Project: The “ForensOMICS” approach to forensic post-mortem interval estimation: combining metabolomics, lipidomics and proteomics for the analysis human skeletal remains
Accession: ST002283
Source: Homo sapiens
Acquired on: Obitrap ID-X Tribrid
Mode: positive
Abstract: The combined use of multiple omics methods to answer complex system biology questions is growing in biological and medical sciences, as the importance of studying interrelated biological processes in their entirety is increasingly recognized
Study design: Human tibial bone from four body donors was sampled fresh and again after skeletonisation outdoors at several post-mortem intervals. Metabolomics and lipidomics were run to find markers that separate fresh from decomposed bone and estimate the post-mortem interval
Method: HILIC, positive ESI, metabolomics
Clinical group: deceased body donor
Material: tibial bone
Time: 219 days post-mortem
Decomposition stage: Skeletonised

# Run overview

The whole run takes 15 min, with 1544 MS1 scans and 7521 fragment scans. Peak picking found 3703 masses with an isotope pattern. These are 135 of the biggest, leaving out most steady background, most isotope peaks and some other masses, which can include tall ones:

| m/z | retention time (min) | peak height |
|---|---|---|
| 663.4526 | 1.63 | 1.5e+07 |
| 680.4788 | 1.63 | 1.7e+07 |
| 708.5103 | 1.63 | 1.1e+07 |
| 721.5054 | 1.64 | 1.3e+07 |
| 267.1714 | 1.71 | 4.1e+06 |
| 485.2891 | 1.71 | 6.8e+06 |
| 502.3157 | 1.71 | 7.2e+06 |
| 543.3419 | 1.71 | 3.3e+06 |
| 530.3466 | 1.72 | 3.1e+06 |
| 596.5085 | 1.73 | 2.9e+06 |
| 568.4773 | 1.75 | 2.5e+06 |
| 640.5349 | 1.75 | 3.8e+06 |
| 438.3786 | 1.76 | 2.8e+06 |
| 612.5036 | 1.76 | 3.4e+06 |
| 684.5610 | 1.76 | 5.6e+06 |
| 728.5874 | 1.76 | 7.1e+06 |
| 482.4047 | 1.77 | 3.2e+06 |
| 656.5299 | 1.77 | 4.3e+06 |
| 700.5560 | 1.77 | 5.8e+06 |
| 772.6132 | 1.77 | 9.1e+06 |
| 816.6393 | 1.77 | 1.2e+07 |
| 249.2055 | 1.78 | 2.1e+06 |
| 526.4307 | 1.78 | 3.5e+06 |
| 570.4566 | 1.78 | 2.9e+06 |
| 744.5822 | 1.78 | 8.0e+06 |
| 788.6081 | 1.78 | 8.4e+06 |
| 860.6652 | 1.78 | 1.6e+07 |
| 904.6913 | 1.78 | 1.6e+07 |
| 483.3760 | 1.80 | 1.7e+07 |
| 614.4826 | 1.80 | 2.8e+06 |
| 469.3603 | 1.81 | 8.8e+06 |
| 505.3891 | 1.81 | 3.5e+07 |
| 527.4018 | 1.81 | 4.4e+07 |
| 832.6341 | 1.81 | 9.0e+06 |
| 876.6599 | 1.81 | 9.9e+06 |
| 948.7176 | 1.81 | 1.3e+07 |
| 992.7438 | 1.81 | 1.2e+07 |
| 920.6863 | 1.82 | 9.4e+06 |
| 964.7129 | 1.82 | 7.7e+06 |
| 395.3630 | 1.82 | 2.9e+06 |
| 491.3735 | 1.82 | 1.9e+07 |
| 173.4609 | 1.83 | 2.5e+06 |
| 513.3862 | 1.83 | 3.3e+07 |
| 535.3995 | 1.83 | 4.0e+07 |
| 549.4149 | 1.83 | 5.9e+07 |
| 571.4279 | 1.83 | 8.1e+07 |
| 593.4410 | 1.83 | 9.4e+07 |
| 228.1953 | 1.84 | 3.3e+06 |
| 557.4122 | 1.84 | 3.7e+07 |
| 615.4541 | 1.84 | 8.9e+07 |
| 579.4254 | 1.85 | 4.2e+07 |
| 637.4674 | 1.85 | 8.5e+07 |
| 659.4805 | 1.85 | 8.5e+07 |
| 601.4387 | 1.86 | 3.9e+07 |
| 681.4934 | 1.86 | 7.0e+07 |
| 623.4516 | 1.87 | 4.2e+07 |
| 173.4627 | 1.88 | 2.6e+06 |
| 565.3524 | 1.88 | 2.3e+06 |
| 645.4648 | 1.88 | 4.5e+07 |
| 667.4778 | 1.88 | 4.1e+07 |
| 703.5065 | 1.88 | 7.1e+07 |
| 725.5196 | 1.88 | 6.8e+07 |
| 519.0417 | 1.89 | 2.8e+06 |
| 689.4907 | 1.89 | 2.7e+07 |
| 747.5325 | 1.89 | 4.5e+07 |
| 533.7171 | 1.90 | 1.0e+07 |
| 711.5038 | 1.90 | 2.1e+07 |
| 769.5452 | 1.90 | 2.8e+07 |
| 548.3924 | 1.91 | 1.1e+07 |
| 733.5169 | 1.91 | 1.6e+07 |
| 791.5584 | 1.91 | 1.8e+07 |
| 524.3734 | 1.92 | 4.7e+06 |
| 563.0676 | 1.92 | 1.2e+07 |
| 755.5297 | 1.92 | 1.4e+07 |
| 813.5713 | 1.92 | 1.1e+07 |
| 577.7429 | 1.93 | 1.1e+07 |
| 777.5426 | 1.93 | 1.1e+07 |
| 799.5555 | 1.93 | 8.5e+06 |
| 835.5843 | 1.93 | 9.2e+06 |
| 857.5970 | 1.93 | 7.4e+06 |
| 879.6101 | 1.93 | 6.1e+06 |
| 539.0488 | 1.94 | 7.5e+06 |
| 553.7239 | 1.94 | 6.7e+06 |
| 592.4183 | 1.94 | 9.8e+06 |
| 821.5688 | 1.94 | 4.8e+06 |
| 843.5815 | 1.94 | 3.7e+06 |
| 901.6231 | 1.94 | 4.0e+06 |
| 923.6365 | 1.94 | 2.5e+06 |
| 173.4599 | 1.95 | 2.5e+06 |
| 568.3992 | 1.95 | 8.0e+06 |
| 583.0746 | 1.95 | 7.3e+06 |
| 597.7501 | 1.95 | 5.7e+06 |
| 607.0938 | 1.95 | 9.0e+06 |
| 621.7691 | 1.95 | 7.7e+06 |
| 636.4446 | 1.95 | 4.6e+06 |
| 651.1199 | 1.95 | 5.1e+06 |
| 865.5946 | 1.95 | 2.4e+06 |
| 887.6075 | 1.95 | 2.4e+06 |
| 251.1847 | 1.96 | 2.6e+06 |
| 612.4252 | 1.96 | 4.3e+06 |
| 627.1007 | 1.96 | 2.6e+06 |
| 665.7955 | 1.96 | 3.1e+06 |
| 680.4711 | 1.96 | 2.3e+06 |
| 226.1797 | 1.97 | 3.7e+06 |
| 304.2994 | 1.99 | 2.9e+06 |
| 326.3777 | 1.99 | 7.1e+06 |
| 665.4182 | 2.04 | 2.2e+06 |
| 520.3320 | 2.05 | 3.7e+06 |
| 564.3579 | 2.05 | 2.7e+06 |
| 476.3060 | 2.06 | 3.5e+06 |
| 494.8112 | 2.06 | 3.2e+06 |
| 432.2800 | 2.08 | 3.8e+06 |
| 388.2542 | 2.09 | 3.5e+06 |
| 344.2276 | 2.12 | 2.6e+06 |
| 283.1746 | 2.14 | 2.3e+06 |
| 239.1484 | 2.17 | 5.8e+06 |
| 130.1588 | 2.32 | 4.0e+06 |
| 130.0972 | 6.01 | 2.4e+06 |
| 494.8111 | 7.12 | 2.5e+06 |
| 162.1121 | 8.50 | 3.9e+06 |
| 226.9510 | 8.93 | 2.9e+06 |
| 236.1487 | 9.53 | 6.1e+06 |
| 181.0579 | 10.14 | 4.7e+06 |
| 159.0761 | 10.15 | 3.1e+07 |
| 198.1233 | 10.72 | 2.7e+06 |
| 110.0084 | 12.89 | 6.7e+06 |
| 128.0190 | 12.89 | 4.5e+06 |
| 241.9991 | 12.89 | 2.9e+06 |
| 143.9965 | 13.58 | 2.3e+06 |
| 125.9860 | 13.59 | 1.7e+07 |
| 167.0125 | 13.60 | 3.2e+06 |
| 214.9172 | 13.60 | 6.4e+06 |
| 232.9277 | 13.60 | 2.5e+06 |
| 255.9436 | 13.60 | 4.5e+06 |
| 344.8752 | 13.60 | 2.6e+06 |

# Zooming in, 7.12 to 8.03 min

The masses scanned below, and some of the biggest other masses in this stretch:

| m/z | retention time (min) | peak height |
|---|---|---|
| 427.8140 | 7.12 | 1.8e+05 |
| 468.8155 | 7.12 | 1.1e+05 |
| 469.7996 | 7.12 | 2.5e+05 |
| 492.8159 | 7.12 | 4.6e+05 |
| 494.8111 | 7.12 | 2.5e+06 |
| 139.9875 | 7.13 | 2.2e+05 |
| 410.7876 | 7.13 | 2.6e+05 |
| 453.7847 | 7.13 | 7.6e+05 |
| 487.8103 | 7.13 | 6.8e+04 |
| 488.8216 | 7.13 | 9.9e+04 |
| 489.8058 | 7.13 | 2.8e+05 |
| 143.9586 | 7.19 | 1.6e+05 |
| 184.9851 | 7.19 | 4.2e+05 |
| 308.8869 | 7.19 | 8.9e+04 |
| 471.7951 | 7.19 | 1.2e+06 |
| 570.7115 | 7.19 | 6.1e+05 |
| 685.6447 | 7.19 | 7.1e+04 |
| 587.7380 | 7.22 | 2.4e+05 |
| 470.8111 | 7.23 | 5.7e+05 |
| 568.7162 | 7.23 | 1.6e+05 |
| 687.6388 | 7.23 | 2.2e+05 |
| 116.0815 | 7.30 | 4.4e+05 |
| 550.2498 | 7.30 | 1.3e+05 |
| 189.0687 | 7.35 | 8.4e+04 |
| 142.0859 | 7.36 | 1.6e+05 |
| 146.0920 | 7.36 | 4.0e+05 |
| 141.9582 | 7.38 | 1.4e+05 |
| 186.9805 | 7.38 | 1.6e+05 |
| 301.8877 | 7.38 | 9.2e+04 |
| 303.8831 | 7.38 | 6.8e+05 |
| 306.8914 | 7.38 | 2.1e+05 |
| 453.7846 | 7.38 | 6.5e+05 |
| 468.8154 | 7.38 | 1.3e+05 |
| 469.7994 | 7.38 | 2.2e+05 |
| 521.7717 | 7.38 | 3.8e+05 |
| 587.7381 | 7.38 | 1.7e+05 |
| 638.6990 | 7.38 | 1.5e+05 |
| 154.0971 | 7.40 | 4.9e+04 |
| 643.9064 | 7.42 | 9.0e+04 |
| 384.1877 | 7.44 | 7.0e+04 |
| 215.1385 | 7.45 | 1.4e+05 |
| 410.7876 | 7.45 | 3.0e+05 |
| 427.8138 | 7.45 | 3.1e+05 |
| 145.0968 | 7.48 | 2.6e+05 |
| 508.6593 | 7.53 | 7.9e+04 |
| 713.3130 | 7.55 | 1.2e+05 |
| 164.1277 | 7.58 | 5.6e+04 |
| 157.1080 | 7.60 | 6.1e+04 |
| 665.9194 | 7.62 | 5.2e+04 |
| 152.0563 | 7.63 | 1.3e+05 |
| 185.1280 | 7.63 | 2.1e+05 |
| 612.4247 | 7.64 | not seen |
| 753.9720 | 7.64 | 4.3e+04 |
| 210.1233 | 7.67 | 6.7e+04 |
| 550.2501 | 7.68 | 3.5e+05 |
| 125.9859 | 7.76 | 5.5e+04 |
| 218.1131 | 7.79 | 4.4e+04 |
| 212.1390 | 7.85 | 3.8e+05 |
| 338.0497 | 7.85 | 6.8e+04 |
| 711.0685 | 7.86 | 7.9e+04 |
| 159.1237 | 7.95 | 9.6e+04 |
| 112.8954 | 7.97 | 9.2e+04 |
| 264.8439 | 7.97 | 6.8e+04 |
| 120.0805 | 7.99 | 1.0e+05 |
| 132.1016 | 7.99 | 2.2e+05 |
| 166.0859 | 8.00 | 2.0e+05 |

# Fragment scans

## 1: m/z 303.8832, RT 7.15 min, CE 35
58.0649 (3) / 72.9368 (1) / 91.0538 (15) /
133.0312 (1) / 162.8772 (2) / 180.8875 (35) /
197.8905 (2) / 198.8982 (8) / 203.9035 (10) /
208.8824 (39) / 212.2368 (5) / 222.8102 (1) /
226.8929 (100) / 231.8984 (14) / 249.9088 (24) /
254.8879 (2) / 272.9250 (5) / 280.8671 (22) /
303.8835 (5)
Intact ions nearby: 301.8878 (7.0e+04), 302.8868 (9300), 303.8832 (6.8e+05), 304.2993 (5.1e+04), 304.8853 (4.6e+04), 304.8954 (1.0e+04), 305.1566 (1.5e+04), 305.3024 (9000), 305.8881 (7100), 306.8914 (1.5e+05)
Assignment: Likely inorganic or metal-containing ion.

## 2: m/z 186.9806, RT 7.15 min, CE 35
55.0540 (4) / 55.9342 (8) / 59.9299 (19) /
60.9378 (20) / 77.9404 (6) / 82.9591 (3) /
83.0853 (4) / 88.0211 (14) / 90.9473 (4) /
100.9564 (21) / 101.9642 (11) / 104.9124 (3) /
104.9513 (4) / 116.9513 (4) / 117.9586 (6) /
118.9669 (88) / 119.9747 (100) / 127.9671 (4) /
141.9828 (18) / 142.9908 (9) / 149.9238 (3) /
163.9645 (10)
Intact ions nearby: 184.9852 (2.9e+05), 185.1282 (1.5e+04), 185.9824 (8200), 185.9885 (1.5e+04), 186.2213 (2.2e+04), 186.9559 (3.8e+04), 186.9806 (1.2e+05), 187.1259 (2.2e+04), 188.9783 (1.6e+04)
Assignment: Likely inorganic or metal-containing ion.

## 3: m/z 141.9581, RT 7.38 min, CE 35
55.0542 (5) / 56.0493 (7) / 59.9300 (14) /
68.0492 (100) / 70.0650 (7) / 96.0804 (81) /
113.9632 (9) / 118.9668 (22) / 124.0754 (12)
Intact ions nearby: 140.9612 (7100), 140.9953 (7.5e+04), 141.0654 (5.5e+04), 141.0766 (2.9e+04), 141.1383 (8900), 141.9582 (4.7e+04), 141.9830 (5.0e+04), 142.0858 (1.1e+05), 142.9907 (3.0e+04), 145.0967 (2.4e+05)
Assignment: Likely inorganic or metal-containing ion. A better scan would help confirm this. The spectrum may be mixed.

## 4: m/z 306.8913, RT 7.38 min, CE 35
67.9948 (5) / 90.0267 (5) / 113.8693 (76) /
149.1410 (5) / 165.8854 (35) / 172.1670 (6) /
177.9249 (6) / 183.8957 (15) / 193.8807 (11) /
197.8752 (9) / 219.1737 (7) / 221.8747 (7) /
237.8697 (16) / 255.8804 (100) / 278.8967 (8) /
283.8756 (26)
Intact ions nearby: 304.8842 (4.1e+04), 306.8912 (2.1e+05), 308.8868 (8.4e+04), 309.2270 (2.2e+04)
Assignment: Likely inorganic or metal-containing ion.

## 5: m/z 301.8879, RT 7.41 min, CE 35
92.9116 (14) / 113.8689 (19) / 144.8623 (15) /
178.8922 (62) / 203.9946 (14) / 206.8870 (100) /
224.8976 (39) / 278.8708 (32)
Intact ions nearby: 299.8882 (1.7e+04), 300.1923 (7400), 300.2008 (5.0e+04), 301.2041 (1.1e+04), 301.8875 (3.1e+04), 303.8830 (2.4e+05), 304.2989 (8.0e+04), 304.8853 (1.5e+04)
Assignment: Likely inorganic or metal-containing ion.

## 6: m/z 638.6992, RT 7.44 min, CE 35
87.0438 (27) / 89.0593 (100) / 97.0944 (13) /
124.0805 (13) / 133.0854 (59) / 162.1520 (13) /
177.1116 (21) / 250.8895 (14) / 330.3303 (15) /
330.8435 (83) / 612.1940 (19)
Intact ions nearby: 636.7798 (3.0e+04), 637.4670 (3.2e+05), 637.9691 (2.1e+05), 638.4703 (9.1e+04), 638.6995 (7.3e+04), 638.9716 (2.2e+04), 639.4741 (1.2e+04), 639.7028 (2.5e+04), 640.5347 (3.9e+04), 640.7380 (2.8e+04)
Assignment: Unknown. The spectrum may be mixed.

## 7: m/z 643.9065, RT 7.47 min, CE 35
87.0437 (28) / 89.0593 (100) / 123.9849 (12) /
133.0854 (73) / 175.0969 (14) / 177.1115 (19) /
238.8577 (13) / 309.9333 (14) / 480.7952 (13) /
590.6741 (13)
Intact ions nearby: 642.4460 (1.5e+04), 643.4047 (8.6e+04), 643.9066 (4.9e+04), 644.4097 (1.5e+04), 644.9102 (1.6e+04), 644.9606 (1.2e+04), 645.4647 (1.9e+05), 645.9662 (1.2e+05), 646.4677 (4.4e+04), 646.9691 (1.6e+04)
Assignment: Not annotated. The spectrum may be mixed.

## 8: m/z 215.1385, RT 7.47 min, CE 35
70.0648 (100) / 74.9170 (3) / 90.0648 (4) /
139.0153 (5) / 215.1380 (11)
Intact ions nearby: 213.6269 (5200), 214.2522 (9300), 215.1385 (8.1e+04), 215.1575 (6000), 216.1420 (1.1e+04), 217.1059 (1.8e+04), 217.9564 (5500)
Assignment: The ion is C10H19N2O3+.
Possible structures for C10H18N2O3 [M+H]+ (probability): H-Pro-Val-OH, CC(C)C(NC(=O)C1CCCN1)C(=O)O, p=0.15; none of these, p=0.85

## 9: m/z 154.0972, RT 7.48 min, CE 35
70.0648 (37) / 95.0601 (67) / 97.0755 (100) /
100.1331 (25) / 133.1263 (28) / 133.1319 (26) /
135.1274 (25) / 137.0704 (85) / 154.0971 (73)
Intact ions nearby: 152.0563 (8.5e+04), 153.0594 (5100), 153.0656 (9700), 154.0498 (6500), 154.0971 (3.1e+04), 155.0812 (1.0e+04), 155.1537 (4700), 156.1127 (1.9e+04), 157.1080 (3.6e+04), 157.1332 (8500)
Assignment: C7H12N3O+; most likely C7H11N3O as [M+H]+. No structure assigned.
Possible structures for C7H11N3O [M+H]+ (probability): 1-(2-aminoacetyl)pyrrolidine-2-carbonitrile, N#CC1CCCN1C(=O)CN, p=0.13; none of these, p=0.87

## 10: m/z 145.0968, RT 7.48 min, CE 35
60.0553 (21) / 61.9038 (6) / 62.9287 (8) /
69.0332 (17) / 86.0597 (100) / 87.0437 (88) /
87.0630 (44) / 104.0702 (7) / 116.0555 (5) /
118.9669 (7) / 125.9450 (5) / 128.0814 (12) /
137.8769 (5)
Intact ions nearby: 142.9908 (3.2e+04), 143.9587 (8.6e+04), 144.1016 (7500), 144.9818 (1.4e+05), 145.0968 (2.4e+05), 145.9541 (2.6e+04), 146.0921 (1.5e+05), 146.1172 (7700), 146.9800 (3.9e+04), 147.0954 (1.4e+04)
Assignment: C6H13N2O2+; most likely C6H12N2O2 as [M+H]+. No structure assigned.
Possible structures for C6H12N2O2 [M+H]+ (probability): CC(N)=NCCCC(=O)O (in silico), p=0.22; none of these, p=0.78

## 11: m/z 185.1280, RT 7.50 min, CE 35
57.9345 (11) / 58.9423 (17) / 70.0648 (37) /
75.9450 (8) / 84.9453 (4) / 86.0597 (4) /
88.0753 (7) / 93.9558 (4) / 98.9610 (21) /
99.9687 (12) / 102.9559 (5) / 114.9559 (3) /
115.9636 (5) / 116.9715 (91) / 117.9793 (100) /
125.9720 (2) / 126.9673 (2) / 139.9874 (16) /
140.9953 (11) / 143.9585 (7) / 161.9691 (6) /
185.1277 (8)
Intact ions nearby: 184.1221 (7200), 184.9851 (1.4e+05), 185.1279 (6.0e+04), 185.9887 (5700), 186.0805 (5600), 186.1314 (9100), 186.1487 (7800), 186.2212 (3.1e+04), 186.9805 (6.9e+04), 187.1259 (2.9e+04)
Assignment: Assigned ions: 88.0753 C4H10NO+, 86.0597 C4H8NO+, 70.0648 C4H8N+. C9H17N2O2+; most likely C9H16N2O2 as [M+H]+. No structure assigned. Some main peaks are unassigned, so the spectrum may be mixed. The spectrum may be mixed.

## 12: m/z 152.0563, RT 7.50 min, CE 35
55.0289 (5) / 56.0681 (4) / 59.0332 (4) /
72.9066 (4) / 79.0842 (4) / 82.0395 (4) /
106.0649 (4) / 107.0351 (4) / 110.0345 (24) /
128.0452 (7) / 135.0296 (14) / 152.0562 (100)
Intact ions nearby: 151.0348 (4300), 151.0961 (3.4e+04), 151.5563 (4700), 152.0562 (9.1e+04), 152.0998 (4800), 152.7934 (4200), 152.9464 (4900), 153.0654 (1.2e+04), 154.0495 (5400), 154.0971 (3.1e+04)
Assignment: The ion is C5H6N5O+.

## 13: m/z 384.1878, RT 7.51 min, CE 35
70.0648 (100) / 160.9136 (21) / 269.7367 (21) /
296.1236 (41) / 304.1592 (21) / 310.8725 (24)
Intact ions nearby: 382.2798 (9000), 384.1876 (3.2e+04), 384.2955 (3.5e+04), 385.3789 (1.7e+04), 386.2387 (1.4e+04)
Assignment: C16H26N5O6+; most likely C16H25N5O6 as [M+H]+. No structure assigned. A better scan would help confirm this. The spectrum may be mixed.
Possible structures for C16H25N5O6 [M+H]+ (probability): CC(NC(=O)C1CCCN1C(=O)CNC(=O)C1CC(O)CN1C=O)C(N)=O (in silico), p=0.14; none of these, p=0.86

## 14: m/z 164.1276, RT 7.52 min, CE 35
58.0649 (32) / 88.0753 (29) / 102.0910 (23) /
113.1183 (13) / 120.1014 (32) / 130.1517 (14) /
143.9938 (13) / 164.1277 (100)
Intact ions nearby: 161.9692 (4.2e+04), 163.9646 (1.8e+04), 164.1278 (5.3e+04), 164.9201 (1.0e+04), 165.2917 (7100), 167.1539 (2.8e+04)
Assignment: [M]+ of C7H18NO3, probably tris(2-hydroxyethyl)-methylazanium, C[N+](CCO)(CCO)CCO.
Possible structures for C7H18NO3 [M]+ (probability): tris(2-hydroxyethyl)-methylazanium, C[N+](CCO)(CCO)CCO, p=0.73; none of these, p=0.27

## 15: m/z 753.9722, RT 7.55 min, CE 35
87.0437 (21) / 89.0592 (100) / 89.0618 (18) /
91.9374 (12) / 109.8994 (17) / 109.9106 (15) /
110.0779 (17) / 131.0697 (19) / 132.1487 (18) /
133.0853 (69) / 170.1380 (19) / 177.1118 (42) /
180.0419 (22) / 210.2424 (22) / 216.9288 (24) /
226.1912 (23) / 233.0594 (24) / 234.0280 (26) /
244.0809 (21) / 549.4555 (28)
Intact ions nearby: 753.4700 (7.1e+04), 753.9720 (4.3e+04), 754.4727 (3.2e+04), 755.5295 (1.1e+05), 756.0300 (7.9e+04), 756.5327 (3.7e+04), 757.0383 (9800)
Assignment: Unknown. The spectrum may be mixed.

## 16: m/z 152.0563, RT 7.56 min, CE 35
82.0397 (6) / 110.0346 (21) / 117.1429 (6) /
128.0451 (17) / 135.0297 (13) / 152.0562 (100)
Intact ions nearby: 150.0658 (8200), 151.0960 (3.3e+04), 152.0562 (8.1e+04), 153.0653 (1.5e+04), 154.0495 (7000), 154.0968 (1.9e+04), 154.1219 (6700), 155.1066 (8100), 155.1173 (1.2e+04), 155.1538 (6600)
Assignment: The ion is C5H6N5O+.

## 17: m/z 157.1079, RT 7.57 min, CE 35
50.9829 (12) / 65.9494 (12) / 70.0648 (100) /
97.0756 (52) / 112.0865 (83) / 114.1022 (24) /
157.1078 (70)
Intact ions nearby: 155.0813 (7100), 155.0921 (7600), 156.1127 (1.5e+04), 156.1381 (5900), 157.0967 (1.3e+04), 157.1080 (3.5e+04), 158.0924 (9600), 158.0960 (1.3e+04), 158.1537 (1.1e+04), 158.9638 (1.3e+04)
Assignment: Precursor loses HNCO to 114.1022, CH3NO to 112.0865. The ion is C6H13N4O+. Class: Carboxylic acids and derivatives.

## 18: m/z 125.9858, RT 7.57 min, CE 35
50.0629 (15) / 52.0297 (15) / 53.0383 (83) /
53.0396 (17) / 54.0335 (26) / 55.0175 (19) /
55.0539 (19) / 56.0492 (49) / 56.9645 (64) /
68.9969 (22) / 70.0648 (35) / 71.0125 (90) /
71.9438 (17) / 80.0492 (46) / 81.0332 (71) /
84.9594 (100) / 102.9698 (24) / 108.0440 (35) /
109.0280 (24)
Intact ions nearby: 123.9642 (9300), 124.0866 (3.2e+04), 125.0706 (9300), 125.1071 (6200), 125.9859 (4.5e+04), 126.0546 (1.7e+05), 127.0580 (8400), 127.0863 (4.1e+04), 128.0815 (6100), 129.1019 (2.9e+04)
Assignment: No annotation. The spectrum may be mixed.

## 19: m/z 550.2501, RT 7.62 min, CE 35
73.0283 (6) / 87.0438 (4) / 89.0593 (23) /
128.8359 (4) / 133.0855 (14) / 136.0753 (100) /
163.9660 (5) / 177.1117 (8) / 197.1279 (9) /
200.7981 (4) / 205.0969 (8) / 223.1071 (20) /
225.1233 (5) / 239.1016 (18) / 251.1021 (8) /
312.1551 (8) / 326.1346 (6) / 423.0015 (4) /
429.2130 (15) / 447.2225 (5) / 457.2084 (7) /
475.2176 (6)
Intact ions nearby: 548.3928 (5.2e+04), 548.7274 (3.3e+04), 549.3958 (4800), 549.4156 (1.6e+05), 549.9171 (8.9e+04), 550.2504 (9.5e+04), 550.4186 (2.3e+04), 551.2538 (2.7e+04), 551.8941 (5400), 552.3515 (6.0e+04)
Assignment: Fragments: 239.1016 C11H15N2O4+, 223.1071 C11H15N2O3+, 136.0753 C8H10NO+, 89.0593 C4H9O2+. C25H36N5O9+; most likely C25H35N5O9 as [M+H]+. No structure assigned. Class: Polypeptides.

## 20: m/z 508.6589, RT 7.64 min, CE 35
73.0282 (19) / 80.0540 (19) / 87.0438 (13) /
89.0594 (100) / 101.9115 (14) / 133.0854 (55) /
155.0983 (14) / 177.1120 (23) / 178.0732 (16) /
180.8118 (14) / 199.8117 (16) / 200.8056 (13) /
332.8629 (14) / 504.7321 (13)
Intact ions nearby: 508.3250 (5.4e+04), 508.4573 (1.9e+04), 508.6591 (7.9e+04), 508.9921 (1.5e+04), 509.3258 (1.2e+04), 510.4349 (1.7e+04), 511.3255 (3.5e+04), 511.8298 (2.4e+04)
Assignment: Unassigned. The spectrum may be mixed.

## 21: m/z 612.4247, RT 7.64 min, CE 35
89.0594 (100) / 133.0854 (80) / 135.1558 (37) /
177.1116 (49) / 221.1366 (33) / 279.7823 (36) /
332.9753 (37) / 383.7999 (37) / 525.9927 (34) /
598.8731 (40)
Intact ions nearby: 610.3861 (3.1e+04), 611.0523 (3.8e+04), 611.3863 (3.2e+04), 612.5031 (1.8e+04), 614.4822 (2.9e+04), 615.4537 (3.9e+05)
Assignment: Best ion formula, uncertain: C37H58NO6+.

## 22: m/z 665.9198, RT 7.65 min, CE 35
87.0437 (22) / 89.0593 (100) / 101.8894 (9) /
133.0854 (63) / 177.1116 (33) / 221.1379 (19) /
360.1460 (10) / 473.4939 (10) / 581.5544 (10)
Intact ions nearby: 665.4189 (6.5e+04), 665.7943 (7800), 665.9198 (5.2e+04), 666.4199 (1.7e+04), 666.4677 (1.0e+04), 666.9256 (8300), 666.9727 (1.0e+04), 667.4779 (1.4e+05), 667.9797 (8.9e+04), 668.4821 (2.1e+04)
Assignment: Unassigned. The spectrum may be mixed.

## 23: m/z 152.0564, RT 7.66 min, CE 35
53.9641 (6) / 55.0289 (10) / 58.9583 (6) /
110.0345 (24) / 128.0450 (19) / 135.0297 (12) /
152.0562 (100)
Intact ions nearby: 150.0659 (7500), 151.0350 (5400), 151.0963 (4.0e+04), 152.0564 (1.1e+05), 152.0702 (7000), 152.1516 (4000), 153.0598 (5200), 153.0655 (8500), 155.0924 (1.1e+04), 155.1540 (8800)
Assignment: The ion is C5H6N5O+.

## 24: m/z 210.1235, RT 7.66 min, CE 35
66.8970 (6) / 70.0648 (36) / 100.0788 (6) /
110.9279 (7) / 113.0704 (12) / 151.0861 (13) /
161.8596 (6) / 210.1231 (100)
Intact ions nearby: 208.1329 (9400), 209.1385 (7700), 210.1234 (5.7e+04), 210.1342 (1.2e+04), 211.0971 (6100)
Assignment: Peaks explained: 151.0861 C8H11N2O+, 113.0704 C5H9N2O+, 70.0648 C4H8N+. C10H16N3O2+; most likely C10H15N3O2 as [M+H]+. No structure assigned.

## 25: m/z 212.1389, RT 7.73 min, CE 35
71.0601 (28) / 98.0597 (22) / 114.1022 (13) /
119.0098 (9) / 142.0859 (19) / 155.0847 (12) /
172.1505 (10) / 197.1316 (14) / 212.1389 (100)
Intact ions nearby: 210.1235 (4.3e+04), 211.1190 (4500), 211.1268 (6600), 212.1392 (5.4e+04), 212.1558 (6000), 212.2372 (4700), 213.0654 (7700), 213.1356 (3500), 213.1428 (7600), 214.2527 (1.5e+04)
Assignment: The ion is C10H18N3O2+.

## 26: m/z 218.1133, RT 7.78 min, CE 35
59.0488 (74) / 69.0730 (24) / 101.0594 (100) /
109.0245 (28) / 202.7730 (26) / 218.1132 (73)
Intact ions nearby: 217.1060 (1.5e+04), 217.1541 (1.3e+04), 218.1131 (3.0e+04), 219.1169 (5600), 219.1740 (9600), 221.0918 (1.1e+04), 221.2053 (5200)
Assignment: Fragment formulas: 101.0594 C5H9O2+, 59.0488 C3H7O+. Best ion formula, uncertain: C8H16N3O4+.

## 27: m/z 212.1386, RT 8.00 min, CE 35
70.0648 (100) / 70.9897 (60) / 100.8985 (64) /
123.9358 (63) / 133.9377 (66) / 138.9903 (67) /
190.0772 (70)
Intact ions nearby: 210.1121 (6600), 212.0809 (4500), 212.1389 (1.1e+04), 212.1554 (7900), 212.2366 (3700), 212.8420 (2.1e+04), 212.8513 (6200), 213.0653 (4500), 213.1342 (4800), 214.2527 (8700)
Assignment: The ion is C10H18N3O2+. A better scan would help confirm this. Some main peaks are unassigned, so the spectrum may be mixed. The spectrum may be mixed.

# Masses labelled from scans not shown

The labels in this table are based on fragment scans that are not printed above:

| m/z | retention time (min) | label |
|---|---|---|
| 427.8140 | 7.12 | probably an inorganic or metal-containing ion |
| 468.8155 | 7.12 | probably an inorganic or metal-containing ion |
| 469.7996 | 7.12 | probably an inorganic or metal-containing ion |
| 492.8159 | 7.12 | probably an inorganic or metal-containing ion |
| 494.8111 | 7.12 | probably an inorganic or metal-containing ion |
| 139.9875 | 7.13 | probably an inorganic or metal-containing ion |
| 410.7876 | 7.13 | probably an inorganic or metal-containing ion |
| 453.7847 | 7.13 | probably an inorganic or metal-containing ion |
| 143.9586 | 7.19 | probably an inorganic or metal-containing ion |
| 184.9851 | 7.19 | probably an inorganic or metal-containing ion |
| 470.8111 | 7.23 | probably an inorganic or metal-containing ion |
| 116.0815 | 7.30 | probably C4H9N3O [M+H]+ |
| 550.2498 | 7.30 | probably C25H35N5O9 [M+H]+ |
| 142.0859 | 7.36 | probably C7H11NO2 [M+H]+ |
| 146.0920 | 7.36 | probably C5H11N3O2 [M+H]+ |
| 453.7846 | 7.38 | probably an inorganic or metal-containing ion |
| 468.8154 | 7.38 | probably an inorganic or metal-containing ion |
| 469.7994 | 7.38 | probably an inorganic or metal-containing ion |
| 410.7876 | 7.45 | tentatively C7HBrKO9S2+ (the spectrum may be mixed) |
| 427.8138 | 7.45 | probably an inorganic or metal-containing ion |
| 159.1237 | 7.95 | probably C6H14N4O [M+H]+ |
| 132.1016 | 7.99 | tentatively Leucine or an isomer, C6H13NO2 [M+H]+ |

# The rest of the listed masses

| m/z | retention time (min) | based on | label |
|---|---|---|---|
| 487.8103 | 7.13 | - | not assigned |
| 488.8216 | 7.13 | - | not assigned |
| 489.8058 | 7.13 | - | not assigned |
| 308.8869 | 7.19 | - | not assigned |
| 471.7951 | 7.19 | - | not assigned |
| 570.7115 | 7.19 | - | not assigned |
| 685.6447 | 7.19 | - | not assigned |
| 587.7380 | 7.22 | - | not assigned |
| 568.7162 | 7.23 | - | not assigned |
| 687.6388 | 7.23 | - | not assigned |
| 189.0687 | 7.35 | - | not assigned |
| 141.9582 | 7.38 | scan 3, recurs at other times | probably an inorganic or metal-containing ion (perhaps background, or a peak's tail) |
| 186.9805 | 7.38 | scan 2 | probably an inorganic or metal-containing ion |
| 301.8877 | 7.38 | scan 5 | probably an inorganic or metal-containing ion |
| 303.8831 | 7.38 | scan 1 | probably an inorganic or metal-containing ion |
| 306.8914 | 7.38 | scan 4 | probably an inorganic or metal-containing ion |
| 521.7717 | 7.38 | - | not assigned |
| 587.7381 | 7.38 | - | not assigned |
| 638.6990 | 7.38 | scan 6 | not assigned |
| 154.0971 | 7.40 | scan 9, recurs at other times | probably C7H11N3O [M+H]+ (perhaps background, or a peak's tail) |
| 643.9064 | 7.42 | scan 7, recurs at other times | not assigned (perhaps background, or a peak's tail) |
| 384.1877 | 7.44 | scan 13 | probably C16H25N5O6 [M+H]+ (the spectrum may be mixed) |
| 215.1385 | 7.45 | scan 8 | C10H19N2O3+ |
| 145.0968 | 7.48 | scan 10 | probably C6H12N2O2 [M+H]+ |
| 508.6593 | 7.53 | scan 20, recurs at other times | not assigned (perhaps background, or a peak's tail) |
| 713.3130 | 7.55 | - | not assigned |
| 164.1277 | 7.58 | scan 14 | likely tris(2-hydroxyethyl)-methylazanium, C7H18NO3 [M]+, usually a lab contaminant |
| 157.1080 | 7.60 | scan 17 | C6H13N4O+ |
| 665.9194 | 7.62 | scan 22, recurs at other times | not assigned (perhaps background, or a peak's tail) |
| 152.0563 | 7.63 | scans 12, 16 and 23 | C5H6N5O+ |
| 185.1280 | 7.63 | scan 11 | probably C9H16N2O2 [M+H]+ (the spectrum may be mixed) |
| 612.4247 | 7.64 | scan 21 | tentatively C37H58NO6+ (not in the survey scan, so doubtful) |
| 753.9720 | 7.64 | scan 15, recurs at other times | not assigned (perhaps background, or a peak's tail) |
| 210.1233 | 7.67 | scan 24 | probably C10H15N3O2 [M+H]+ |
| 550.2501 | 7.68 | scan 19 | probably C25H35N5O9 [M+H]+ |
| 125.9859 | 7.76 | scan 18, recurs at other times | not assigned (perhaps background, or a peak's tail) |
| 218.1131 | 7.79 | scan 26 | tentatively C8H16N3O4+ |
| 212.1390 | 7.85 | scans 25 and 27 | C10H18N3O2+ |
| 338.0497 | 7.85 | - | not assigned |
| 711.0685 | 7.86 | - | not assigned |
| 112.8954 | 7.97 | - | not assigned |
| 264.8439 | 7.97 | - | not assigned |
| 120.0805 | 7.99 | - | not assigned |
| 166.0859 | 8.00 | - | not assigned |